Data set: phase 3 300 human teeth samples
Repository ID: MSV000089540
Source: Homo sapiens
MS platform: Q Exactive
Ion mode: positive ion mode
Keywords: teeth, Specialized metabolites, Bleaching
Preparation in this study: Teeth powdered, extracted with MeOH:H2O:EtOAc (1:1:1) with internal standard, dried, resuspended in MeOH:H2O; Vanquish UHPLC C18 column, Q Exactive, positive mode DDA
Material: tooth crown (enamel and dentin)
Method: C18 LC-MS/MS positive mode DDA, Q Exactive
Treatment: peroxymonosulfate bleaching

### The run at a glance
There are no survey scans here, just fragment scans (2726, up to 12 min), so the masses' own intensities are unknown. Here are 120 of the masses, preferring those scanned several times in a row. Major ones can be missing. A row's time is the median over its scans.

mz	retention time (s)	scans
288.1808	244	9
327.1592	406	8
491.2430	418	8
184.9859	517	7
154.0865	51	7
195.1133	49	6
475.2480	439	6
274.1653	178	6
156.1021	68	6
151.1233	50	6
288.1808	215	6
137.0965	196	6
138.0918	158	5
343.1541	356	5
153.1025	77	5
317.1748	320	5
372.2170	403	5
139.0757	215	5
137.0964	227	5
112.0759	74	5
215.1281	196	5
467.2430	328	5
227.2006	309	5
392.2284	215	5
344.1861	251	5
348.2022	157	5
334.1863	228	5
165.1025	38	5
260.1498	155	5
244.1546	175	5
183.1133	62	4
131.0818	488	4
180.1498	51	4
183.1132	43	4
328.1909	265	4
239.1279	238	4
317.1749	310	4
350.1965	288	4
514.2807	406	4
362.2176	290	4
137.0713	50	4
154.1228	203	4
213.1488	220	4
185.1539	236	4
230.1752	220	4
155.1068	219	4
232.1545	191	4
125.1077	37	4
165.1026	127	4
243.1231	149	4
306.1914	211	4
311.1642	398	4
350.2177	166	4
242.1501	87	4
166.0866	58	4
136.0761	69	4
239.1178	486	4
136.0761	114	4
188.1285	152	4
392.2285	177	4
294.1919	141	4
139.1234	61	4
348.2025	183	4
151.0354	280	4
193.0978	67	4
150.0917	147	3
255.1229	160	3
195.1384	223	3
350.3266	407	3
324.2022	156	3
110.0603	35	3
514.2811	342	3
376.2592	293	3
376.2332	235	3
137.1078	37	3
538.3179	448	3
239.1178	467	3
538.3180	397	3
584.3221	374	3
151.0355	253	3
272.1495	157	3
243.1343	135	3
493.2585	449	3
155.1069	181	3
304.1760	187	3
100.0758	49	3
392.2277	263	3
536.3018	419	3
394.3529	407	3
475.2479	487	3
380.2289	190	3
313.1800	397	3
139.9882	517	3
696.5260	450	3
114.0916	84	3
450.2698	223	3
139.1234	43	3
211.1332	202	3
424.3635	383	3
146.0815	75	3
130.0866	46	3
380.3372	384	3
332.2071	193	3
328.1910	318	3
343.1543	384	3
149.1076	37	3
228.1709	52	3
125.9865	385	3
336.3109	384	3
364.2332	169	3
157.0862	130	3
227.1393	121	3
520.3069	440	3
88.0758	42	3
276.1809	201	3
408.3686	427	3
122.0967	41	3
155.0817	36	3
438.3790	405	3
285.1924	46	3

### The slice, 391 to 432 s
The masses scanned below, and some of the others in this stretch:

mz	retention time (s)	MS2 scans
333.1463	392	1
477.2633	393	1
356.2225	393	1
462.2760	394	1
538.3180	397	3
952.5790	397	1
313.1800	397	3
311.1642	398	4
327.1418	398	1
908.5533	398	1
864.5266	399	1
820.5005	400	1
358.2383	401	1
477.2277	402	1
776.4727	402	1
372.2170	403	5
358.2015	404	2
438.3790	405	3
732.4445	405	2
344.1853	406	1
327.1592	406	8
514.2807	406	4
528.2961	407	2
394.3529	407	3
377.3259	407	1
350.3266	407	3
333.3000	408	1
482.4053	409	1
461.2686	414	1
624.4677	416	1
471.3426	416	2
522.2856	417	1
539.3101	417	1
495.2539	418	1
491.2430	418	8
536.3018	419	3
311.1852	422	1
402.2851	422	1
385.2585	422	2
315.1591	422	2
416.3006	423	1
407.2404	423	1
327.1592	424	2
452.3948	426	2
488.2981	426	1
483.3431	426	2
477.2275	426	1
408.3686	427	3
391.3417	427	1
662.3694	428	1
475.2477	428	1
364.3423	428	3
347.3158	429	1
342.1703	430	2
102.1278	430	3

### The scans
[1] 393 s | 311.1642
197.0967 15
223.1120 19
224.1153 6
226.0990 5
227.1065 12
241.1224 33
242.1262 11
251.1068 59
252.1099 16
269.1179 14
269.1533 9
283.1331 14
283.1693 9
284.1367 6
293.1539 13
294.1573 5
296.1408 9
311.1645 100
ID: Composition C20H23O3+; not identified further.
Annotated peaks: 197.0967 C14H13O+ | 223.1120 C16H15O+ | 227.1065 C15H15O2+ | 241.1224 C16H17O2+ | 251.1068 C17H15O2+ | 269.1179 C17H17O3+ | 269.1533 C18H21O2+ | 283.1331 C18H19O3+ | 283.1693 C19H23O2+ | 293.1539 C20H21O2+ | 296.1408 C19H20O3+• | 311.1645 C20H23O3+ (precursor)

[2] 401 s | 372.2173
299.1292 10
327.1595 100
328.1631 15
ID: Ion formula probably C22H30NO4+.
Annotated peaks: 299.1292 C18H19O4+ | 327.1595 C20H23O4+

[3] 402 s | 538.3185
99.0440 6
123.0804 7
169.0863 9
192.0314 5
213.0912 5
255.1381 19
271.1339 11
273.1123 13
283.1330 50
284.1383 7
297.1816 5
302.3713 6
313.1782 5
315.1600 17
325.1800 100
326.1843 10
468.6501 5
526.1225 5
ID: By mass alone: 99.0440 C5H7O2+.

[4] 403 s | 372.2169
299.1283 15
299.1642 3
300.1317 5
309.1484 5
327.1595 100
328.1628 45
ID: Ion formula probably C22H30NO4+.
Annotated peaks: 299.1283 C18H19O4+ | 309.1484 C20H21O3+ | 327.1595 C20H23O4+

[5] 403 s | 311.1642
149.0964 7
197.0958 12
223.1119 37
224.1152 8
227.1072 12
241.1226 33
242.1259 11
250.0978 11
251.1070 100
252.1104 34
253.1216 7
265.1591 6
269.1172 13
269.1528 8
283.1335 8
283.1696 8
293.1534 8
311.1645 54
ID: Likely formula C20H22O3 ([M+H]+, ion C20H23O3+).
Annotated peaks: 149.0964 C10H13O+ | 197.0958 C14H13O+ | 223.1119 C16H15O+ | 227.1072 C15H15O2+ | 241.1226 C16H17O2+ | 251.1070 C17H15O2+ | 265.1591 C19H21O+ | 269.1172 C17H17O3+ | 283.1335 C18H19O3+ | 283.1696 C19H23O2+ | 293.1534 C20H21O2+ | 311.1645 C20H23O3+ (precursor)

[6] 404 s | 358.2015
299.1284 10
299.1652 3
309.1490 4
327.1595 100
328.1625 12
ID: Ion formula probably C21H28NO4+.
Annotated peaks: 299.1284 C18H19O4+ | 327.1595 C20H23O4+

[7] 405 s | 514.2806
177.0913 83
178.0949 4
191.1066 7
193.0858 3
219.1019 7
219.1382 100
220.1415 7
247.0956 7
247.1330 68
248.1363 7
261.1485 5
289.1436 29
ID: Ion formula probably C29H40NO7+.
Chance of each structure for C29H36O7 [M+NH4]+: CCCc1c(OCCCOc2ccc(C(C)=O)c(O)c2CC2CC2)ccc2c1OC(C(=O)OC)CC2 (0.04) | C=CCc1c(OCCCOc2ccc3c(c2CCC)OC(C(=O)OC)CC3)ccc(C(C)=O)c1OC (0.04) | CCCc1c(OCCCOc2ccc(C(C)=O)c(OC)c2CC2CC2)ccc2c1OC(C(=O)O)CC2 (0.03) | none of these (0.89)
Annotated peaks: 177.0913 C11H13O2+ | 191.1066 C12H15O2+ | 219.1019 C13H15O3+ | 219.1382 C14H19O2+ | 247.1330 C15H19O3+ | 261.1485 C16H21O3+ | 289.1436 C17H21O4+

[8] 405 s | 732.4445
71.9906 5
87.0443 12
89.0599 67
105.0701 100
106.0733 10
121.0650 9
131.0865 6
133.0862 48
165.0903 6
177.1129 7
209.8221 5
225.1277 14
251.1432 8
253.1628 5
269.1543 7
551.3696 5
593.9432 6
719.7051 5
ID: By mass alone: 133.0862 C6H13O3+, 121.0650 C8H9O+, 105.0701 C8H9+, 89.0599 C4H9O2+, 87.0443 C4H7O2+. Often a marker: 133.0862 (polyethylene glycol unit), 89.0599 (polyethylene glycol unit); isomers are possible.

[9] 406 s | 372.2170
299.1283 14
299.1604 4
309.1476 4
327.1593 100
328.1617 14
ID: Ion formula probably C22H30NO4+.
Annotated peaks: 299.1283 C18H19O4+ | 327.1593 C20H23O4+

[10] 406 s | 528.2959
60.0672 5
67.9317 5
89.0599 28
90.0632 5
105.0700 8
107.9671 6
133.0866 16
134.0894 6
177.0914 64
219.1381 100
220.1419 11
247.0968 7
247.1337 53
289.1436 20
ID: Candidate ion formulas, none certain: C30H42NO7+, score 0.85. If C30H42NO7+: fragment formulas: 289.1436 C17H21O4+, 247.1337 C15H19O3+, 247.0968 C14H15O4+, 219.1381 C14H19O2+, 177.0914 C11H13O2+, 105.0700 C8H9+.

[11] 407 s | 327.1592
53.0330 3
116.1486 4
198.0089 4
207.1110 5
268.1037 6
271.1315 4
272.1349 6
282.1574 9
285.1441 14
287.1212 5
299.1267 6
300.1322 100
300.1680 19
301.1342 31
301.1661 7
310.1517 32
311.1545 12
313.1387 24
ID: Likely metal adduct ion.

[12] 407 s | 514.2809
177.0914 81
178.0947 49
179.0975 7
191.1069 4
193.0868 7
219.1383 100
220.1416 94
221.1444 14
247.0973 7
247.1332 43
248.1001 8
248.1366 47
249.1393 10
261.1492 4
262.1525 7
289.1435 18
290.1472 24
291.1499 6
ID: [M+NH4]+ of C29H36O7; probably C=C(C)C(=O)OCCOCCOc1ccc(C(C)(C)c2ccc(OCCOC(=O)C(=C)C)cc2)cc1 or a near isomer. A better scan would help confirm this.
Chance of each structure for C29H36O7 [M+NH4]+: C=C(C)C(=O)OCCOCCOc1ccc(C(C)(C)c2ccc(OCCOC(=O)C(=C)C)cc2)cc1 (0.36) | none of these (0.64)
Annotated peaks: 177.0914 C11H13O2+ | 193.0868 C11H13O3+ | 219.1383 C14H19O2+ | 247.0973 C14H15O4+ | 247.1332 C15H19O3+ | 261.1492 C16H21O3+ | 289.1435 C17H21O4+

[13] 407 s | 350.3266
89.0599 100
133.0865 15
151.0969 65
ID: Tentatively 2-[2-(2-tridecoxyethoxy)ethoxy]ethanol, CCCCCCCCCCCCCOCCOCCOCCO or a related isomer (C19H40O4, [M+NH4]+). Class: Organooxygen compounds.
Annotated peaks: 151.0969 C6H15O4+

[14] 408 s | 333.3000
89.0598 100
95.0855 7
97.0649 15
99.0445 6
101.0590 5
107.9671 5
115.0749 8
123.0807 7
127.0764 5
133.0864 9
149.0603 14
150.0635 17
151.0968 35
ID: Comes out with scan 13, and the two masses fit one molecule, C19H40O4, as [M+NH4]+ there and [M+H]+ here. Tentatively 2-[2-(2-tridecoxyethoxy)ethoxy]ethanol, CCCCCCCCCCCCCOCCOCCOCCO or a related isomer (C19H40O4, [M+H]+). Class: Organooxygen compounds.
Annotated peaks: 95.0855 C7H11+ | 97.0649 C6H9O+ | 99.0445 C5H7O2+ | 101.0590 C5H9O2+ | 115.0749 C6H11O2+ | 127.0764 C7H11O2+ | 151.0968 C6H15O4+

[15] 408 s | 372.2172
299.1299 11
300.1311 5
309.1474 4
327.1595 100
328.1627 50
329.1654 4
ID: Ion formula probably C22H30NO4+.
Annotated peaks: 327.1595 C20H23O4+

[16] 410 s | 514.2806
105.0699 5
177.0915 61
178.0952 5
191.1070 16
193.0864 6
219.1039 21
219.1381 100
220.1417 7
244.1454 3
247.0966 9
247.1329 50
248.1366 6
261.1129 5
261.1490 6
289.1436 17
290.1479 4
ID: Ion formula probably C29H40NO7+.
Annotated peaks: 105.0699 C8H9+ | 177.0915 C11H13O2+ | 191.1070 C12H15O2+ | 193.0864 C11H13O3+ | 219.1039 C16H13N+• | 219.1381 C14H19O2+ | 247.0966 C14H15O4+ | 247.1329 C15H19O3+ | 261.1129 C15H17O4+ | 261.1490 C16H21O3+ | 289.1436 C17H21O4+

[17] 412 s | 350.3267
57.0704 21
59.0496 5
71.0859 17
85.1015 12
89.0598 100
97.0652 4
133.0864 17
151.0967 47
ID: Tentatively 2-[2-(2-tridecoxyethoxy)ethoxy]ethanol, CCCCCCCCCCCCCOCCOCCOCCO or a related isomer (C19H40O4, [M+NH4]+).
Annotated peaks: 57.0704 C4H9+ | 59.0496 C3H7O+ | 71.0859 C5H11+ | 85.1015 C6H13+ | 97.0652 C6H9O+ | 151.0967 C6H15O4+

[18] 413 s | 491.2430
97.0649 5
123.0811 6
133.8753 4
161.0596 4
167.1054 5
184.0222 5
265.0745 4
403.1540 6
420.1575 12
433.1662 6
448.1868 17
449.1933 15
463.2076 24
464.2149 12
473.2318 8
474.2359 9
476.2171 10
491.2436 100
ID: By mass alone: 97.0649 C6H9O+.

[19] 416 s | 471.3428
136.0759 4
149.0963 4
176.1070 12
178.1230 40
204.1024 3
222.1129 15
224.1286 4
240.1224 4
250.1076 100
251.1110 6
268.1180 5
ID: Ion formula probably C25H47N2O6+. This ion alone may not settle the call.
Annotated peaks: 149.0963 C10H13O+ | 176.1070 C11H14NO+ | 178.1230 C11H16NO+ | 222.1129 C12H16NO3+ | 250.1076 C13H16NO4+

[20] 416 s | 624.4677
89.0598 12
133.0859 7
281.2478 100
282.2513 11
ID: Likely formula C32H62O10 ([M+NH4]+, ion C32H66NO10+). Class: Fatty Acyls.
Chance of each structure for C32H62O10 [M+NH4]+: CCCCCCC=CCCCCCCCC(=O)OCCOCCOCCOCCOCCOCCOCCOCCO (in silico) (0.18) | none of these (0.82)
Annotated peaks: 89.0598 C4H9O2+ | 133.0859 C6H13O3+ | 281.2478 C18H33O2+

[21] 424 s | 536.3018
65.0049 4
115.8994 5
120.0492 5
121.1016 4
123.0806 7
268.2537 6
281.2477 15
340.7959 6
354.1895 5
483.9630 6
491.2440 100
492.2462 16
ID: Mass differences fit C2H7N to 491.2440. Candidate ion formulas, none certain: C32H42NO6+, score 0.33.

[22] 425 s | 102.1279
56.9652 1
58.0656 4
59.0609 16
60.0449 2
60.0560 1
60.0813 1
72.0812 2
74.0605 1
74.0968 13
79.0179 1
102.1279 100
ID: Composition C6H16N+; not identified further. Class: Organonitrogen compounds.
Annotated peaks: 58.0656 C3H8N+ | 60.0813 C3H10N+ | 72.0812 C4H10N+ | 74.0968 C4H12N+ | 102.1279 C6H16N+ (precursor)

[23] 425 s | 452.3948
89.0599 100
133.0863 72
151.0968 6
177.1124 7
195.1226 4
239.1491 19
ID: [M+NH4]+ of C24H50O6; probably CCCCCCCCCCCCCCOCCOCCOCCOCCOCCO or a near isomer. Class: Organooxygen compounds.
Annotated peaks: 151.0968 C6H15O4+ | 239.1491 C10H23O6+

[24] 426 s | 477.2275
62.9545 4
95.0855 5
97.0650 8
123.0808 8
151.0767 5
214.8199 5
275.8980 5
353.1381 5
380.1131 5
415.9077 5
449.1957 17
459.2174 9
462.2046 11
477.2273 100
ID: Level 4: C29H33O6+.
Annotated peaks: 95.0855 C7H11+ | 97.0650 C6H9O+ | 151.0767 C9H11O2+ | 353.1381 C21H21O5+ | 449.1957 C27H29O6+ | 459.2174 C29H31O5+ | 462.2046 C28H30O6+• | 477.2273 C29H33O6+ (precursor)

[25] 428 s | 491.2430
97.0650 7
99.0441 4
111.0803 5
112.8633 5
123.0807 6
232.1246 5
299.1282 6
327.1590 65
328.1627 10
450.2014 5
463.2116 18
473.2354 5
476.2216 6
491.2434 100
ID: Precursor ion composition C30H35O6+; no structure assigned.
Annotated peaks: 97.0650 C6H9O+ | 99.0441 C5H7O2+ | 111.0803 C7H11O+ | 299.1282 C18H19O4+ | 327.1590 C20H23O4+ | 463.2116 C28H31O6+ | 491.2434 C30H35O6+ (precursor)

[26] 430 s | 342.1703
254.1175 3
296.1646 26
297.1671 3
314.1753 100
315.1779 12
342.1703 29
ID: Composition C20H24NO4+; not identified further.
Annotated peaks: 296.1646 C19H22NO2+ | 314.1753 C19H24NO3+ | 342.1703 C20H24NO4+ (precursor)

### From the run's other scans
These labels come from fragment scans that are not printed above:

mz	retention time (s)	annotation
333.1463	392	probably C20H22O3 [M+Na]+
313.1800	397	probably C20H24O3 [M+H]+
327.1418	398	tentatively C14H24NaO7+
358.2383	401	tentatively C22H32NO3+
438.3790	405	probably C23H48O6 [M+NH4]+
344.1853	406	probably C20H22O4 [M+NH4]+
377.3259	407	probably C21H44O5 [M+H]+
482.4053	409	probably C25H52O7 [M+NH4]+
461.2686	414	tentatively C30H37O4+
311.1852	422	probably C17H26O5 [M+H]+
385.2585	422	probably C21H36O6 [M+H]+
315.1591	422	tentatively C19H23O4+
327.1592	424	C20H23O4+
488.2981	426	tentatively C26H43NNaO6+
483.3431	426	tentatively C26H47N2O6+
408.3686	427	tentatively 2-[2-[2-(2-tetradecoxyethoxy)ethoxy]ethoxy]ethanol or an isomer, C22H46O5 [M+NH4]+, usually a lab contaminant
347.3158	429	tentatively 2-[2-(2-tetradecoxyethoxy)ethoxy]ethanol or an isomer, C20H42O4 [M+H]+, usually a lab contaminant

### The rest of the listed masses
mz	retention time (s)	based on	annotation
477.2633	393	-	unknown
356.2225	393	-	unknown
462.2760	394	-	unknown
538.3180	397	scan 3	unknown
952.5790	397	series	probably an ethoxylated polymer, in a series with steps of C2H4O
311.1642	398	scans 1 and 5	probably C20H22O3 [M+H]+
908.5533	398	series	probably an ethoxylated polymer, in a series with steps of C2H4O
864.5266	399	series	probably an ethoxylated polymer, in a series with steps of C2H4O
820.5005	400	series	probably an ethoxylated polymer, in a series with steps of C2H4O
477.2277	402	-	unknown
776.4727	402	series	probably an ethoxylated polymer, in a series with steps of C2H4O
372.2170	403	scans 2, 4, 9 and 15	tentatively C22H30NO4+
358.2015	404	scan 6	tentatively C21H28NO4+
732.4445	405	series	probably an ethoxylated polymer, in a series with steps of C2H4O
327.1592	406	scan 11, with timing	probably [M+H]+ of the molecule that gives 344.1853 (C20H22O4)
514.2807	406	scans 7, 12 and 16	likely C=C(C)C(=O)OCCOCCOc1ccc(C(C)(C)c2ccc(OCCOC(=O)C(=C)C)cc2)cc1 or an isomer, C29H36O7 [M+NH4]+, usually a lab contaminant
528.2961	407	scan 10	unknown
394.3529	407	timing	probably [M+NH4]+ of the molecule that gives 377.3259 (C21H44O5)
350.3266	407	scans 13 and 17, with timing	probably [M+NH4]+ of the molecule that gives 333.3000 (tentatively 2-[2-(2-tridecoxyethoxy)ethoxy]ethanol or an isomer), usually a lab contaminant
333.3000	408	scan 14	tentatively 2-[2-(2-tridecoxyethoxy)ethoxy]ethanol or an isomer, C19H40O4 [M+H]+, usually a lab contaminant
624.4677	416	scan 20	probably C32H62O10 [M+NH4]+
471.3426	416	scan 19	tentatively C25H47N2O6+
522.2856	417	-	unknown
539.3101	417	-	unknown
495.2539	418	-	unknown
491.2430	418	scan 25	C30H35O6+
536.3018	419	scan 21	unknown
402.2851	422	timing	probably [M+NH4]+ of the molecule that gives 385.2585 (C21H36O6)
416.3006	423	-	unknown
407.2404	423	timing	probably [M+Na]+ of the molecule that gives 385.2585 (C21H36O6)
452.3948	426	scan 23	likely CCCCCCCCCCCCCCOCCOCCOCCOCCOCCO or an isomer, C24H50O6 [M+NH4]+, usually a lab contaminant
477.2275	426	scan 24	C29H33O6+
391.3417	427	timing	probably [M+H]+ of the molecule that gives 408.3686 (C22H46O5), usually a lab contaminant
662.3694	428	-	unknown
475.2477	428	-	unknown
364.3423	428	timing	probably [M+NH4]+ of the molecule that gives 347.3158 (tentatively 2-[2-(2-tetradecoxyethoxy)ethoxy]ethanol or an isomer), usually a lab contaminant
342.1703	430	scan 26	C20H24NO4+
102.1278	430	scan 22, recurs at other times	C6H16N+ (perhaps background, or a peak's tail)

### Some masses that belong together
- At 406 s, 2 masses probably come from one molecule, C20H22O4: 344.1853 [M+NH4]+ and 327.1592 [M+H]+.
- At 407 s, 2 masses probably come from one molecule, C21H44O5: 377.3259 [M+H]+ and 394.3529 [M+NH4]+.
- At 408 s, 2 masses probably come from one molecule, tentatively 2-[2-(2-tridecoxyethoxy)ethoxy]ethanol or an isomer (C19H40O4), usually a lab contaminant: 333.3000 [M+H]+ and 350.3266 [M+NH4]+.
- At 422 s, 3 masses probably come from one molecule, C21H36O6: 385.2585 [M+H]+, 407.2404 [M+Na]+ and 402.2851 [M+NH4]+.
- At 427 s, 2 masses probably come from one molecule, tentatively 2-[2-[2-(2-tetradecoxyethoxy)ethoxy]ethoxy]ethanol or an isomer (C22H46O5), usually a lab contaminant: 408.3686 [M+NH4]+ and 391.3417 [M+H]+.
- At 429 s, 2 masses probably come from one molecule, tentatively 2-[2-(2-tetradecoxyethoxy)ethoxy]ethanol or an isomer (C20H42O4), usually a lab contaminant: 347.3158 [M+H]+ and 364.3423 [M+NH4]+.